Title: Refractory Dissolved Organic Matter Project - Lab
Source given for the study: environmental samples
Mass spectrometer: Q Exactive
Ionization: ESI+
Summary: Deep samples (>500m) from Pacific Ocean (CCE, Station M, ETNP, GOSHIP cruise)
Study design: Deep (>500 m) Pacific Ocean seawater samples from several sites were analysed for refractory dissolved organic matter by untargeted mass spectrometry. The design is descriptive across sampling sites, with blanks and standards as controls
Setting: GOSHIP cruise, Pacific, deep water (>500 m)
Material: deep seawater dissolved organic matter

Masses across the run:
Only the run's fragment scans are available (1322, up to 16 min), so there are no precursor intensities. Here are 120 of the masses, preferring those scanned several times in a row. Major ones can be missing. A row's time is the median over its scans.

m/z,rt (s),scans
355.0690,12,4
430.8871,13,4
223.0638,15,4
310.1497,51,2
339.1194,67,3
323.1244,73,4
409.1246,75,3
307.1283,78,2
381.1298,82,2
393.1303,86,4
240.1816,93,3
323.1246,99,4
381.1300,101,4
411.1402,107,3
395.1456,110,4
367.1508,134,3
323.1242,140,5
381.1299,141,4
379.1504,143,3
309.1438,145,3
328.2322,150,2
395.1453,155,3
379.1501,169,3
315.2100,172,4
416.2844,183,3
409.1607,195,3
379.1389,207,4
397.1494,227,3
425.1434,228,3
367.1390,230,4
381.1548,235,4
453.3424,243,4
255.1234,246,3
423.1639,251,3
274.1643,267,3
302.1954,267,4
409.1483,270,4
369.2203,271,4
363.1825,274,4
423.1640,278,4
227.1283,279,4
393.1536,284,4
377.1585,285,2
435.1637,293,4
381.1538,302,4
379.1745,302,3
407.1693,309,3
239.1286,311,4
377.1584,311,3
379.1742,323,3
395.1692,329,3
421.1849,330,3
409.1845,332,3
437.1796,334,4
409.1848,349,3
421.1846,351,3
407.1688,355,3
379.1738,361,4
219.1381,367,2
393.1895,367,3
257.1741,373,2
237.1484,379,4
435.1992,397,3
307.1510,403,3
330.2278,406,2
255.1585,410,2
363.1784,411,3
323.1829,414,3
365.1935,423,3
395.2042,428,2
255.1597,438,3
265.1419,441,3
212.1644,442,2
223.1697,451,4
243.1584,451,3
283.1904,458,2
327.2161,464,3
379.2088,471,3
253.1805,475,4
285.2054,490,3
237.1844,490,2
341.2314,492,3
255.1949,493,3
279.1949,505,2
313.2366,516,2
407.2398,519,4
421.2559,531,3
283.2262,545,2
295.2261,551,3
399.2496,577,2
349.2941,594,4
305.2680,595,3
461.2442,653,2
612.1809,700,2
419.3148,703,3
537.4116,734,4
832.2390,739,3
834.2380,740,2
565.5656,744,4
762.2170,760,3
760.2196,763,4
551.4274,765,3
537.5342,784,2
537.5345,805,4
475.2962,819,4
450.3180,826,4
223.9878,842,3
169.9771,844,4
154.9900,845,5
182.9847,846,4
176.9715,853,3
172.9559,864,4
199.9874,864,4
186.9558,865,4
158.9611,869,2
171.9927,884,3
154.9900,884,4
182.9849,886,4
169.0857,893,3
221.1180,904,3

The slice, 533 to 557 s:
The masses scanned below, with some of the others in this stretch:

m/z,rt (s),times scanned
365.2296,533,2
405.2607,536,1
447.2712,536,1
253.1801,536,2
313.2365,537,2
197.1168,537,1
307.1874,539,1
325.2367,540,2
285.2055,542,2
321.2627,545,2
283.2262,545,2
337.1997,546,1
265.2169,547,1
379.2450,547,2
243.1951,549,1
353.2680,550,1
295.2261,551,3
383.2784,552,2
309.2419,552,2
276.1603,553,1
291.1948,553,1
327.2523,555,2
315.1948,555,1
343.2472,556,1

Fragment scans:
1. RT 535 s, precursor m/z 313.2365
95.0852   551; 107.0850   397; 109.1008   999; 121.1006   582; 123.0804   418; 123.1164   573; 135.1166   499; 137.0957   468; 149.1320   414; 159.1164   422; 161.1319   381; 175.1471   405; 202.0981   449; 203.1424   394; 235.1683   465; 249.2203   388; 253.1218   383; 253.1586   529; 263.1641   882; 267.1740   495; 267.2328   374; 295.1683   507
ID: Ion formula C18H33O4+; adduct and structure open.
Annotated peaks: 95.0852: C7H11+; 107.0850: C8H11+; 109.1008: C8H13+; 121.1006: C9H13+; 123.0804: C8H11O+; 123.1164: C9H15+; 135.1166: C10H15+; 137.0957: C9H13O+; 149.1320: C11H17+; 159.1164: C12H15+; 161.1319: C12H17+; 235.1683: C15H23O2+; 249.2203: C17H29O+

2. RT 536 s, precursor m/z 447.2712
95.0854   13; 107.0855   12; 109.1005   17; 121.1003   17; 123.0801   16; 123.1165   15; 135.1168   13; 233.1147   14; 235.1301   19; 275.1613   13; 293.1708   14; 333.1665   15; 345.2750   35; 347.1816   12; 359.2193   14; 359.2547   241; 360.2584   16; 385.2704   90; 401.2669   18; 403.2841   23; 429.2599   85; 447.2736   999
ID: Mass differences fit H2O to 429.2599. Fragments with one fitting formula: 135.1168 C10H15+, 123.1165 C9H15+, 123.0801 C8H11O+, 121.1003 C9H13+, 109.1005 C8H13+, 107.0855 C8H11+, 95.0854 C7H11+. Candidate ion formulas, none certain: C24H40NaO6+ 0.27. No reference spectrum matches.

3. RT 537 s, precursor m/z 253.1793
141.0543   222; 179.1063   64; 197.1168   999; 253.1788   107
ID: Ion C15H25O3+, likely [M+H]+ of C15H24O3; structure open.
Annotated peaks: 141.0543: C7H9O3+; 179.1063: C11H15O2+; 197.1168: C11H17O3+; 253.1788: C15H25O3+ (precursor)

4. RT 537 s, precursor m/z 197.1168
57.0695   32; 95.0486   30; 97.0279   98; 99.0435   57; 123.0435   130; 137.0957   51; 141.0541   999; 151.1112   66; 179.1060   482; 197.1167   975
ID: Ion formula C11H17O3+; adduct and structure open.
Annotated peaks: 97.0279: C5H5O2+; 99.0435: C5H7O2+; 123.0435: C7H7O2+; 137.0957: C9H13O+; 141.0541: C7H9O3+; 151.1112: C10H15O+; 179.1060: C11H15O2+; 197.1167: C11H17O3+ (precursor)

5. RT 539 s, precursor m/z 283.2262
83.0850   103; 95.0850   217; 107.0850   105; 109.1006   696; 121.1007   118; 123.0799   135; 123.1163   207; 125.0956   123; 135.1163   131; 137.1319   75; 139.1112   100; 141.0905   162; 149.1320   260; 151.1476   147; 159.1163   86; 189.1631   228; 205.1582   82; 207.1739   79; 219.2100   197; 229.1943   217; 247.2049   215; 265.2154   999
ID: Ion formula C17H31O3+; adduct and structure open.
Annotated peaks: 83.0850: C6H11+; 95.0850: C7H11+; 107.0850: C8H11+; 109.1006: C8H13+; 121.1007: C9H13+; 123.0799: C8H11O+; 123.1163: C9H15+; 125.0956: C8H13O+; 135.1163: C10H15+; 137.1319: C10H17+; 139.1112: C9H15O+; 141.0905: C8H13O2+; 149.1320: C11H17+; 151.1476: C11H19+; 189.1631: C14H21+; 205.1582: C14H21O+; 207.1739: C14H23O+; 219.2100: C16H27+; 229.1943: C17H25+; 247.2049: C17H27O+; 265.2154: C17H29O2+

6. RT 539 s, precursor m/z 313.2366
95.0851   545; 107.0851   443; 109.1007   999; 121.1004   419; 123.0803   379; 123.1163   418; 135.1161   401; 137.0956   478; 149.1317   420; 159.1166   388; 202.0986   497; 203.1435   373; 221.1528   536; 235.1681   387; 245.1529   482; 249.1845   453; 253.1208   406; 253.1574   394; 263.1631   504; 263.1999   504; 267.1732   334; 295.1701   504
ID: Ion formula C18H33O4+; adduct and structure open.
Ranked candidates for C18H32O4 [M+H]+: 0.18 CCC(=CCCC(C)=CC(=O)OC)CCC(O)C(C)(O)CC; 0.82 none of these
Annotated peaks: 95.0851: C7H11+; 107.0851: C8H11+; 109.1007: C8H13+; 121.1004: C9H13+; 123.0803: C8H11O+; 123.1163: C9H15+; 135.1161: C10H15+; 137.0956: C9H13O+; 149.1317: C11H17+; 159.1166: C12H15+; 235.1681: C15H23O2+; 249.1845: C16H25O2+; 263.1999: C17H27O2+

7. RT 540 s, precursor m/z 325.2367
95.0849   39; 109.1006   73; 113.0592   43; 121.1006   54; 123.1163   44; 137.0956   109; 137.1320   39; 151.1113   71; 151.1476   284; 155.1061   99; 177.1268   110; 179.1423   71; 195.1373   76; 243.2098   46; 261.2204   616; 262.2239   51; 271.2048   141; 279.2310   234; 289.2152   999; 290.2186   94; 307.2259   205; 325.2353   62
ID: Ion formula C19H33O4+; adduct and structure open.
Annotated peaks: 109.1006: C8H13+; 113.0592: C6H9O2+; 121.1006: C9H13+; 123.1163: C9H15+; 137.0956: C9H13O+; 151.1113: C10H15O+; 151.1476: C11H19+; 155.1061: C9H15O2+; 177.1268: C12H17O+; 179.1423: C12H19O+; 195.1373: C12H19O2+; 243.2098: C18H27+; 261.2204: C18H29O+; 271.2048: C19H27O+; 279.2310: C18H31O2+; 289.2152: C19H29O2+; 307.2259: C19H31O3+; 325.2353: C19H33O4+ (precursor)

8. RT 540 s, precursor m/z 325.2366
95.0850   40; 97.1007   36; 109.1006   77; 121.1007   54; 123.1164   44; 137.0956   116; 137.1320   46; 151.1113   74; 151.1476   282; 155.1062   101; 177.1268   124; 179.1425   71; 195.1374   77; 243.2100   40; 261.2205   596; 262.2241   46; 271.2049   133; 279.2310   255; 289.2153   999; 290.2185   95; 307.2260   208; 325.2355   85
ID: Ion formula C19H33O4+; adduct and structure open.
Annotated peaks: 109.1006: C8H13+; 121.1007: C9H13+; 123.1164: C9H15+; 137.0956: C9H13O+; 137.1320: C10H17+; 151.1113: C10H15O+; 151.1476: C11H19+; 155.1062: C9H15O2+; 177.1268: C12H17O+; 179.1425: C12H19O+; 195.1374: C12H19O2+; 243.2100: C18H27+; 261.2205: C18H29O+; 271.2049: C19H27O+; 279.2310: C18H31O2+; 289.2153: C19H29O2+; 307.2260: C19H31O3+; 325.2355: C19H33O4+ (precursor)

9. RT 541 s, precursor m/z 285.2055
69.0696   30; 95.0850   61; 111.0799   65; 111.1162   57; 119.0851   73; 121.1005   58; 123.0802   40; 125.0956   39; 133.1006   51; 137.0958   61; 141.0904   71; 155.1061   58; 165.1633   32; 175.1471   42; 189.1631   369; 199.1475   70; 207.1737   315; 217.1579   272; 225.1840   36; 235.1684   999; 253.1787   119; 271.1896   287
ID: Ion C16H29O4+, likely [M+H]+ of C16H28O4; structure open.
Annotated peaks: 95.0850: C7H11+; 111.0799: C7H11O+; 111.1162: C8H15+; 119.0851: C9H11+; 121.1005: C9H13+; 133.1006: C10H13+; 137.0958: C9H13O+; 141.0904: C8H13O2+; 155.1061: C9H15O2+; 175.1471: C13H19+; 189.1631: C14H21+; 199.1475: C15H19+; 207.1737: C14H23O+; 217.1579: C15H21O+; 235.1684: C15H23O2+; 253.1787: C15H25O3+; 271.1896: C15H27O4+

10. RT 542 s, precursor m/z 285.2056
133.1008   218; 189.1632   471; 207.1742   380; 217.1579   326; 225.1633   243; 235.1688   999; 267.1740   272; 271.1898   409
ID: Ion C16H29O4+, likely [M+H]+ of C16H28O4; structure open.
Annotated peaks: 133.1008: C10H13+; 189.1632: C14H21+; 207.1742: C14H23O+; 217.1579: C15H21O+; 235.1688: C15H23O2+; 271.1898: C15H27O4+

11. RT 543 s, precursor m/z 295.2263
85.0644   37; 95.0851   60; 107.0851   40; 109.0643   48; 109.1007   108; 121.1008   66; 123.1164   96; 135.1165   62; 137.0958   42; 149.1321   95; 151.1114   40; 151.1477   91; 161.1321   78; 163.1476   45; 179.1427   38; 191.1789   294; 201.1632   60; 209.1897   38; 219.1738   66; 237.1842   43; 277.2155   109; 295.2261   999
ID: Ion formula C18H31O3+; adduct and structure open.
Annotated peaks: 85.0644: C5H9O+; 95.0851: C7H11+; 107.0851: C8H11+; 109.0643: C7H9O+; 109.1007: C8H13+; 121.1008: C9H13+; 123.1164: C9H15+; 135.1165: C10H15+; 137.0958: C9H13O+; 149.1321: C11H17+; 151.1114: C10H15O+; 151.1477: C11H19+; 161.1321: C12H17+; 163.1476: C12H19+; 179.1427: C12H19O+; 191.1789: C14H23+; 201.1632: C15H21+; 209.1897: C14H25O+; 219.1738: C15H23O+; 237.1842: C15H25O2+; 277.2155: C18H29O2+; 295.2261: C18H31O3+ (precursor)

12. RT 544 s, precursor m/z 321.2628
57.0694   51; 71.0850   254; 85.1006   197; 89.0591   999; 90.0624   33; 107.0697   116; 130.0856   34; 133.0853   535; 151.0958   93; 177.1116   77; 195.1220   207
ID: Ion C17H37O5+, likely [M+H]+ of C17H36O5; structure open. Class: Organooxygen compounds.
Ranked candidates for C17H36O5 [M+H]+: 0.49 2-[2-[2-(2-nonoxyethoxy)ethoxy]ethoxy]ethanol, CCCCCCCCCOCCOCCOCCOCCO; 0.04 2-[2-[2-[2-(7-methyloctoxy)ethoxy]ethoxy]ethoxy]ethanol, CC(C)CCCCCCOCCOCCOCCOCCO; 0.04 2-[2-[2-[2-(2-methyloctoxy)ethoxy]ethoxy]ethoxy]ethanol, CCCCCCC(C)COCCOCCOCCOCCO; 0.04 2-[2-[2-[2-(3-methyloctoxy)ethoxy]ethoxy]ethoxy]ethanol, CCCCCC(C)CCOCCOCCOCCOCCO; 0.03 2-[2-[2-[2-(6-methyloctoxy)ethoxy]ethoxy]ethoxy]ethanol, CCC(C)CCCCCOCCOCCOCCOCCO; 0.36 none of these
Annotated peaks: 57.0694: C4H9+; 71.0850: C5H11+; 85.1006: C6H13+; 107.0697: C4H11O3+; 151.0958: C6H15O4+; 195.1220: C8H19O5+

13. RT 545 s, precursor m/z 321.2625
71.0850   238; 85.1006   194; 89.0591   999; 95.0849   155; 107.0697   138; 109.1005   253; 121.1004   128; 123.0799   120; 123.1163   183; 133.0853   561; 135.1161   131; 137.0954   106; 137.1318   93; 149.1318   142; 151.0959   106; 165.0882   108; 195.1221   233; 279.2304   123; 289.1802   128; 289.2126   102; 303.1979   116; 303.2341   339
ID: Ion C17H37O5+, likely [M+H]+ of C17H36O5; structure open. Class: Organooxygen compounds.
Ranked candidates for C17H36O5 [M+H]+: 0.18 2-[2-[2-(2-nonoxyethoxy)ethoxy]ethoxy]ethanol, CCCCCCCCCOCCOCCOCCOCCO; 0.82 none of these
Annotated peaks: 71.0850: C5H11+; 85.1006: C6H13+; 95.0849: C7H11+; 107.0697: C4H11O3+; 109.1005: C8H13+; 121.1004: C9H13+; 123.0799: C8H11O+; 123.1163: C9H15+; 135.1161: C10H15+; 137.0954: C9H13O+; 137.1318: C10H17+; 149.1318: C11H17+; 151.0959: C6H15O4+; 195.1221: C8H19O5+

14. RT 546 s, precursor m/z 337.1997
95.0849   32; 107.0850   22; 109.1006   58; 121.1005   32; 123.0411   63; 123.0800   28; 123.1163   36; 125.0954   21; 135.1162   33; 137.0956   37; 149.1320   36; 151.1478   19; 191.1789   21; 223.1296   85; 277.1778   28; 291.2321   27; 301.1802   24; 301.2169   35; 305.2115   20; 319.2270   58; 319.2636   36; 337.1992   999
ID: Mass differences fit C2H4O2 to 277.1778. Fragments with one fitting formula: 151.1478 C11H19+, 149.1320 C11H17+, 137.0956 C9H13O+, 135.1162 C10H15+, 125.0954 C8H13O+, 123.1163 C9H15+, 123.0800 C8H11O+, 121.1005 C9H13+, 109.1006 C8H13+, 107.0850 C8H11+, 95.0849 C7H11+. Formula: undetermined. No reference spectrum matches.

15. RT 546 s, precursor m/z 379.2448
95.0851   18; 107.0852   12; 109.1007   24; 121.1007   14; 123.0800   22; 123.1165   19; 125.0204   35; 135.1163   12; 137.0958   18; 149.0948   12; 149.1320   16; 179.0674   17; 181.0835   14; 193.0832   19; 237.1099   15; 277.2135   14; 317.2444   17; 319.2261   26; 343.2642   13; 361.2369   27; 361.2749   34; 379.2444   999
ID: [M+Na]+ of C20H36O5; best candidate, uncertain: 13,14-dihydro Prostaglandin E1, CCCCCC(O)CCC1C(O)CC(=O)C1CCCCCCC(=O)O.
Ranked candidates for C20H36O5 [M+Na]+: 0.56 13,14-dihydro Prostaglandin E1, CCCCCC(O)CCC1C(O)CC(=O)C1CCCCCCC(=O)O; 0.44 none of these
Annotated peaks: 95.0851: C7H11+; 107.0852: C8H11+; 109.1007: C8H13+; 121.1007: C9H13+; 123.0800: C8H11O+; 123.1165: C9H15+; 125.0204: C4H6NaO3+; 135.1163: C10H15+; 137.0958: C9H13O+; 149.0948: C10H13O+; 149.1320: C11H17+; 179.0674: C8H12NaO3+; 181.0835: C8H14NaO3+; 193.0832: C9H14NaO3+; 277.2135: C16H30NaO2+; 317.2444: C19H34NaO2+; 319.2261: C20H31O3+; 379.2444: C20H36NaO5+ (precursor)

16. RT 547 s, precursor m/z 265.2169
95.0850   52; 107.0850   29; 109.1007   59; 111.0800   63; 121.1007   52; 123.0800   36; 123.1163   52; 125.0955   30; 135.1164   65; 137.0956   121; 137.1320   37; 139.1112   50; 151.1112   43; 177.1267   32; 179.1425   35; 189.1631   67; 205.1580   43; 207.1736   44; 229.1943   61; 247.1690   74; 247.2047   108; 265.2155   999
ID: Ion formula C17H29O2+; adduct and structure open.
Annotated peaks: 95.0850: C7H11+; 107.0850: C8H11+; 109.1007: C8H13+; 111.0800: C7H11O+; 121.1007: C9H13+; 123.0800: C8H11O+; 123.1163: C9H15+; 125.0955: C8H13O+; 135.1164: C10H15+; 137.0956: C9H13O+; 137.1320: C10H17+; 139.1112: C9H15O+; 151.1112: C10H15O+; 177.1267: C12H17O+; 179.1425: C12H19O+; 189.1631: C14H21+; 205.1580: C14H21O+; 207.1736: C14H23O+; 229.1943: C17H25+; 247.2047: C17H27O+; 265.2155: C17H29O2+ (precursor)

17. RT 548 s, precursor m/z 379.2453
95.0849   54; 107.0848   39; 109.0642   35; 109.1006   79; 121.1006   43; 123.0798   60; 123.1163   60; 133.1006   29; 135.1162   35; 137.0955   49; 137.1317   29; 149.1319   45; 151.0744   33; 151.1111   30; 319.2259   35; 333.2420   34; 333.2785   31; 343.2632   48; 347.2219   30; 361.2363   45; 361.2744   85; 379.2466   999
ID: Fragments with one fitting formula: 151.1111 C10H15O+, 149.1319 C11H17+, 137.1317 C10H17+, 137.0955 C9H13O+, 135.1162 C10H15+, 133.1006 C10H13+, 123.1163 C9H15+, 123.0798 C8H11O+, 121.1006 C9H13+, 109.1006 C8H13+, 109.0642 C7H9O+, 107.0848 C8H11+, 95.0849 C7H11+. Formula: undetermined. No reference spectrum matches.

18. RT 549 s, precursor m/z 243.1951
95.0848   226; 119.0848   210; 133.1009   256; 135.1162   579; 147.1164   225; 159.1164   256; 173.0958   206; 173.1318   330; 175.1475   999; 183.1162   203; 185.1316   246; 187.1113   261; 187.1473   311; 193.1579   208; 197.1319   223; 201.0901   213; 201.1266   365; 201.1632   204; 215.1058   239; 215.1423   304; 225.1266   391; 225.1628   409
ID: Ion formula probably C14H27O3+.

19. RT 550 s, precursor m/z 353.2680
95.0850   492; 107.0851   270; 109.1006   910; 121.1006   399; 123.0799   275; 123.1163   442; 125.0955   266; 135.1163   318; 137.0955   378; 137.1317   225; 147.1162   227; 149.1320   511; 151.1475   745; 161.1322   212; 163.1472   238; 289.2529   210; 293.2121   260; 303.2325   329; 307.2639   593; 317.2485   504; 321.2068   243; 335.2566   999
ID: Ion C21H37O4+, likely [M+H]+ of C21H36O4; structure open.
Ranked candidates for C21H36O4 [M+H]+: 0.14 CCC=CC(CC)CC(C)=CC1(CC)CC(CC)C(CC(=O)O)OO1; 0.08 CCC1OC(=O)C(C)C(O)C(C)CC(C)CC(C)C(=O)C(C)=CC1C; 0.78 none of these
Annotated peaks: 95.0850: C7H11+; 107.0851: C8H11+; 109.1006: C8H13+; 121.1006: C9H13+; 123.0799: C8H11O+; 123.1163: C9H15+; 125.0955: C8H13O+; 135.1163: C10H15+; 137.0955: C9H13O+; 137.1317: C10H17+; 147.1162: C11H15+; 149.1320: C11H17+; 151.1475: C11H19+; 161.1322: C12H17+; 163.1472: C12H19+; 335.2566: C21H35O3+

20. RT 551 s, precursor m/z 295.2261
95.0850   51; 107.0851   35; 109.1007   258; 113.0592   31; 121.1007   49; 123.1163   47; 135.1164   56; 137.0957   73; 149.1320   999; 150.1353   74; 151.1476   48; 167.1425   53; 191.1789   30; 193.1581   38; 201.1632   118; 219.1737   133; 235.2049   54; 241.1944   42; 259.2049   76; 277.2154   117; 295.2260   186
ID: Ion formula C18H31O3+; adduct and structure open.
Annotated peaks: 95.0850: C7H11+; 109.1007: C8H13+; 121.1007: C9H13+; 123.1163: C9H15+; 135.1164: C10H15+; 137.0957: C9H13O+; 149.1320: C11H17+; 151.1476: C11H19+; 167.1425: C11H19O+; 201.1632: C15H21+; 219.1737: C15H23O+; 235.2049: C16H27O+; 241.1944: C18H25+; 259.2049: C18H27O+; 277.2154: C18H29O2+; 295.2260: C18H31O3+ (precursor)

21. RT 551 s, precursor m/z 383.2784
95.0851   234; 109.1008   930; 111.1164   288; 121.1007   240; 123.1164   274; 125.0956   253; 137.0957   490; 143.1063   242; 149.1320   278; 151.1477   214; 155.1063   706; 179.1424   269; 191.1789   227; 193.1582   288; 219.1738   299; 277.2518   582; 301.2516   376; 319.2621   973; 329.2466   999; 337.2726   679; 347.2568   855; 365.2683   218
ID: Ion C22H39O5+, likely [M+H]+ of C22H38O5; structure open.
Annotated peaks: 95.0851: C7H11+; 109.1008: C8H13+; 111.1164: C8H15+; 121.1007: C9H13+; 123.1164: C9H15+; 125.0956: C8H13O+; 137.0957: C9H13O+; 143.1063: C8H15O2+; 149.1320: C11H17+; 151.1477: C11H19+; 155.1063: C9H15O2+; 179.1424: C12H19O+; 191.1789: C14H23+; 193.1582: C13H21O+; 219.1738: C15H23O+; 277.2518: C19H33O+; 301.2516: C21H33O+; 319.2621: C21H35O2+; 329.2466: C22H33O2+; 337.2726: C21H37O3+; 347.2568: C22H35O3+

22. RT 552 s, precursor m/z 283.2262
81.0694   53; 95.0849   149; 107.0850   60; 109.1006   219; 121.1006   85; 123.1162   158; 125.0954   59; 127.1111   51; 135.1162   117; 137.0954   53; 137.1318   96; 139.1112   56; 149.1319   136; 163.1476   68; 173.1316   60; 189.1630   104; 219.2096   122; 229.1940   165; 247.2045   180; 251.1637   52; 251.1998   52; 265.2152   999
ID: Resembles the [M+H]+ spectrum of FA 18:2;O (m/z 297.2424); the precursor differs by -CH2. That gives C17H30O3 ([M+H]+). Suggests one CH2 fewer (demethylated form or lower homolog). The link is tentative.
Annotated peaks: 81.0694: C6H9+; 95.0849: C7H11+; 107.0850: C8H11+; 109.1006: C8H13+; 121.1006: C9H13+; 123.1162: C9H15+; 125.0954: C8H13O+; 127.1111: C8H15O+; 135.1162: C10H15+; 137.0954: C9H13O+; 137.1318: C10H17+; 139.1112: C9H15O+; 149.1319: C11H17+; 163.1476: C12H19+; 219.2096: C16H27+; 229.1940: C17H25+; 247.2045: C17H27O+; 265.2152: C17H29O2+

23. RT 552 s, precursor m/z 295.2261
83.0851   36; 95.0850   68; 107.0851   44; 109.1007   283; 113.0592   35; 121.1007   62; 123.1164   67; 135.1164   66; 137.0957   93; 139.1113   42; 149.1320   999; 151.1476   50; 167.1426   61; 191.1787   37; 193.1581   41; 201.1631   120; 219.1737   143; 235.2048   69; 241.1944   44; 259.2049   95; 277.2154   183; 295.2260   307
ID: Ion formula C18H31O3+; adduct and structure open.
Annotated peaks: 95.0850: C7H11+; 107.0851: C8H11+; 109.1007: C8H13+; 121.1007: C9H13+; 123.1164: C9H15+; 135.1164: C10H15+; 137.0957: C9H13O+; 139.1113: C9H15O+; 149.1320: C11H17+; 151.1476: C11H19+; 167.1426: C11H19O+; 193.1581: C13H21O+; 201.1631: C15H21+; 219.1737: C15H23O+; 235.2048: C16H27O+; 241.1944: C18H25+; 259.2049: C18H27O+; 277.2154: C18H29O2+; 295.2260: C18H31O3+ (precursor)

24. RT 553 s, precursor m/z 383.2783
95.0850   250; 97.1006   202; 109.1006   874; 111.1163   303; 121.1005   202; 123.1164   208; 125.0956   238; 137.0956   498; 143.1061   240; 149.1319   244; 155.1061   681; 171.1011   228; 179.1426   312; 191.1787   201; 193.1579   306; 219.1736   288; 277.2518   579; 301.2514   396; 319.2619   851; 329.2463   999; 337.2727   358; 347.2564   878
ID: Ion C22H39O5+, likely [M+H]+ of C22H38O5; structure open.
Annotated peaks: 95.0850: C7H11+; 97.1006: C7H13+; 109.1006: C8H13+; 111.1163: C8H15+; 121.1005: C9H13+; 123.1164: C9H15+; 125.0956: C8H13O+; 137.0956: C9H13O+; 143.1061: C8H15O2+; 149.1319: C11H17+; 155.1061: C9H15O2+; 171.1011: C9H15O3+; 179.1426: C12H19O+; 191.1787: C14H23+; 193.1579: C13H21O+; 219.1736: C15H23O+; 277.2518: C19H33O+; 301.2514: C21H33O+; 319.2619: C21H35O2+; 329.2463: C22H33O2+; 337.2727: C21H37O3+; 347.2564: C22H35O3+

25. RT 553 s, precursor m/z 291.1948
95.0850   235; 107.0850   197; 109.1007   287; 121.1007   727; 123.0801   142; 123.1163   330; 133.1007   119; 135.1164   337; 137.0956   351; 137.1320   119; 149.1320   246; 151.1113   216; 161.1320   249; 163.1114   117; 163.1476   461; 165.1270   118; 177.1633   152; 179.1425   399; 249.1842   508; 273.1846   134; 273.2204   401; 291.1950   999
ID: Ion formula C18H27O3+; adduct and structure open.
Annotated peaks: 95.0850: C7H11+; 107.0850: C8H11+; 109.1007: C8H13+; 121.1007: C9H13+; 123.0801: C8H11O+; 123.1163: C9H15+; 133.1007: C10H13+; 135.1164: C10H15+; 137.0956: C9H13O+; 137.1320: C10H17+; 149.1320: C11H17+; 151.1113: C10H15O+; 161.1320: C12H17+; 163.1114: C11H15O+; 163.1476: C12H19+; 165.1270: C11H17O+; 177.1633: C13H21+; 179.1425: C12H19O+; 249.1842: C16H25O2+; 273.1846: C18H25O2+; 291.1950: C18H27O3+ (precursor)

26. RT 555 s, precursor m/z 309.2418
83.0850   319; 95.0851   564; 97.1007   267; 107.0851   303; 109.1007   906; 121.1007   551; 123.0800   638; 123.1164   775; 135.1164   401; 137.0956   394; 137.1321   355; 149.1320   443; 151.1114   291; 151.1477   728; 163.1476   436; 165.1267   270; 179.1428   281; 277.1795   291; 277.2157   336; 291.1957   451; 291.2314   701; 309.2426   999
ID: Ion formula C19H33O3+; adduct and structure open.
Annotated peaks: 83.0850: C6H11+; 95.0851: C7H11+; 97.1007: C7H13+; 107.0851: C8H11+; 109.1007: C8H13+; 121.1007: C9H13+; 123.0800: C8H11O+; 123.1164: C9H15+; 135.1164: C10H15+; 137.0956: C9H13O+; 137.1321: C10H17+; 149.1320: C11H17+; 151.1114: C10H15O+; 151.1477: C11H19+; 163.1476: C12H19+; 165.1267: C11H17O+; 179.1428: C12H19O+; 277.2157: C18H29O2+; 291.2314: C19H31O2+; 309.2426: C19H33O3+ (precursor)

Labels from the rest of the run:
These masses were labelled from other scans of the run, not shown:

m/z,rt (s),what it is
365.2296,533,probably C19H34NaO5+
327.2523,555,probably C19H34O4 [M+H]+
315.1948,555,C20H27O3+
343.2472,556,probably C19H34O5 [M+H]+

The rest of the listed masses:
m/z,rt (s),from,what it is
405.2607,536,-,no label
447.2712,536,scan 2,no label
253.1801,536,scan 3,probably C15H24O3 [M+H]+
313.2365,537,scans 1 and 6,C18H33O4+
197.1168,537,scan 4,C11H17O3+
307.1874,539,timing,probably [M+Na]+ of the molecule that gives 285.2055 (C16H28O4)
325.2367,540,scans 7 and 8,C19H33O4+
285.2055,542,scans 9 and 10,probably C16H28O4 [M+H]+
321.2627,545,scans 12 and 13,probably C17H36O5 [M+H]+
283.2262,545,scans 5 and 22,probably C17H30O3 [M+H]+
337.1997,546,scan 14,no label
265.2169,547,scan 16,C17H29O2+
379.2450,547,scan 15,"tentatively 13,14-dihydro Prostaglandin E1, C20H36O5 [M+Na]+"
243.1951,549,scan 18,tentatively C14H27O3+
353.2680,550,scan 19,probably C21H36O4 [M+H]+
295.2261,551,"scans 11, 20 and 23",C18H31O3+
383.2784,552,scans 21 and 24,probably C22H38O5 [M+H]+
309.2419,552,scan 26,C19H33O3+
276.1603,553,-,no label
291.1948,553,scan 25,C18H27O3+

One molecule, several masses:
- At 542 s, 2 masses probably come from one molecule, C16H28O4: 285.2055 [M+H]+ and 307.1874 [M+Na]+.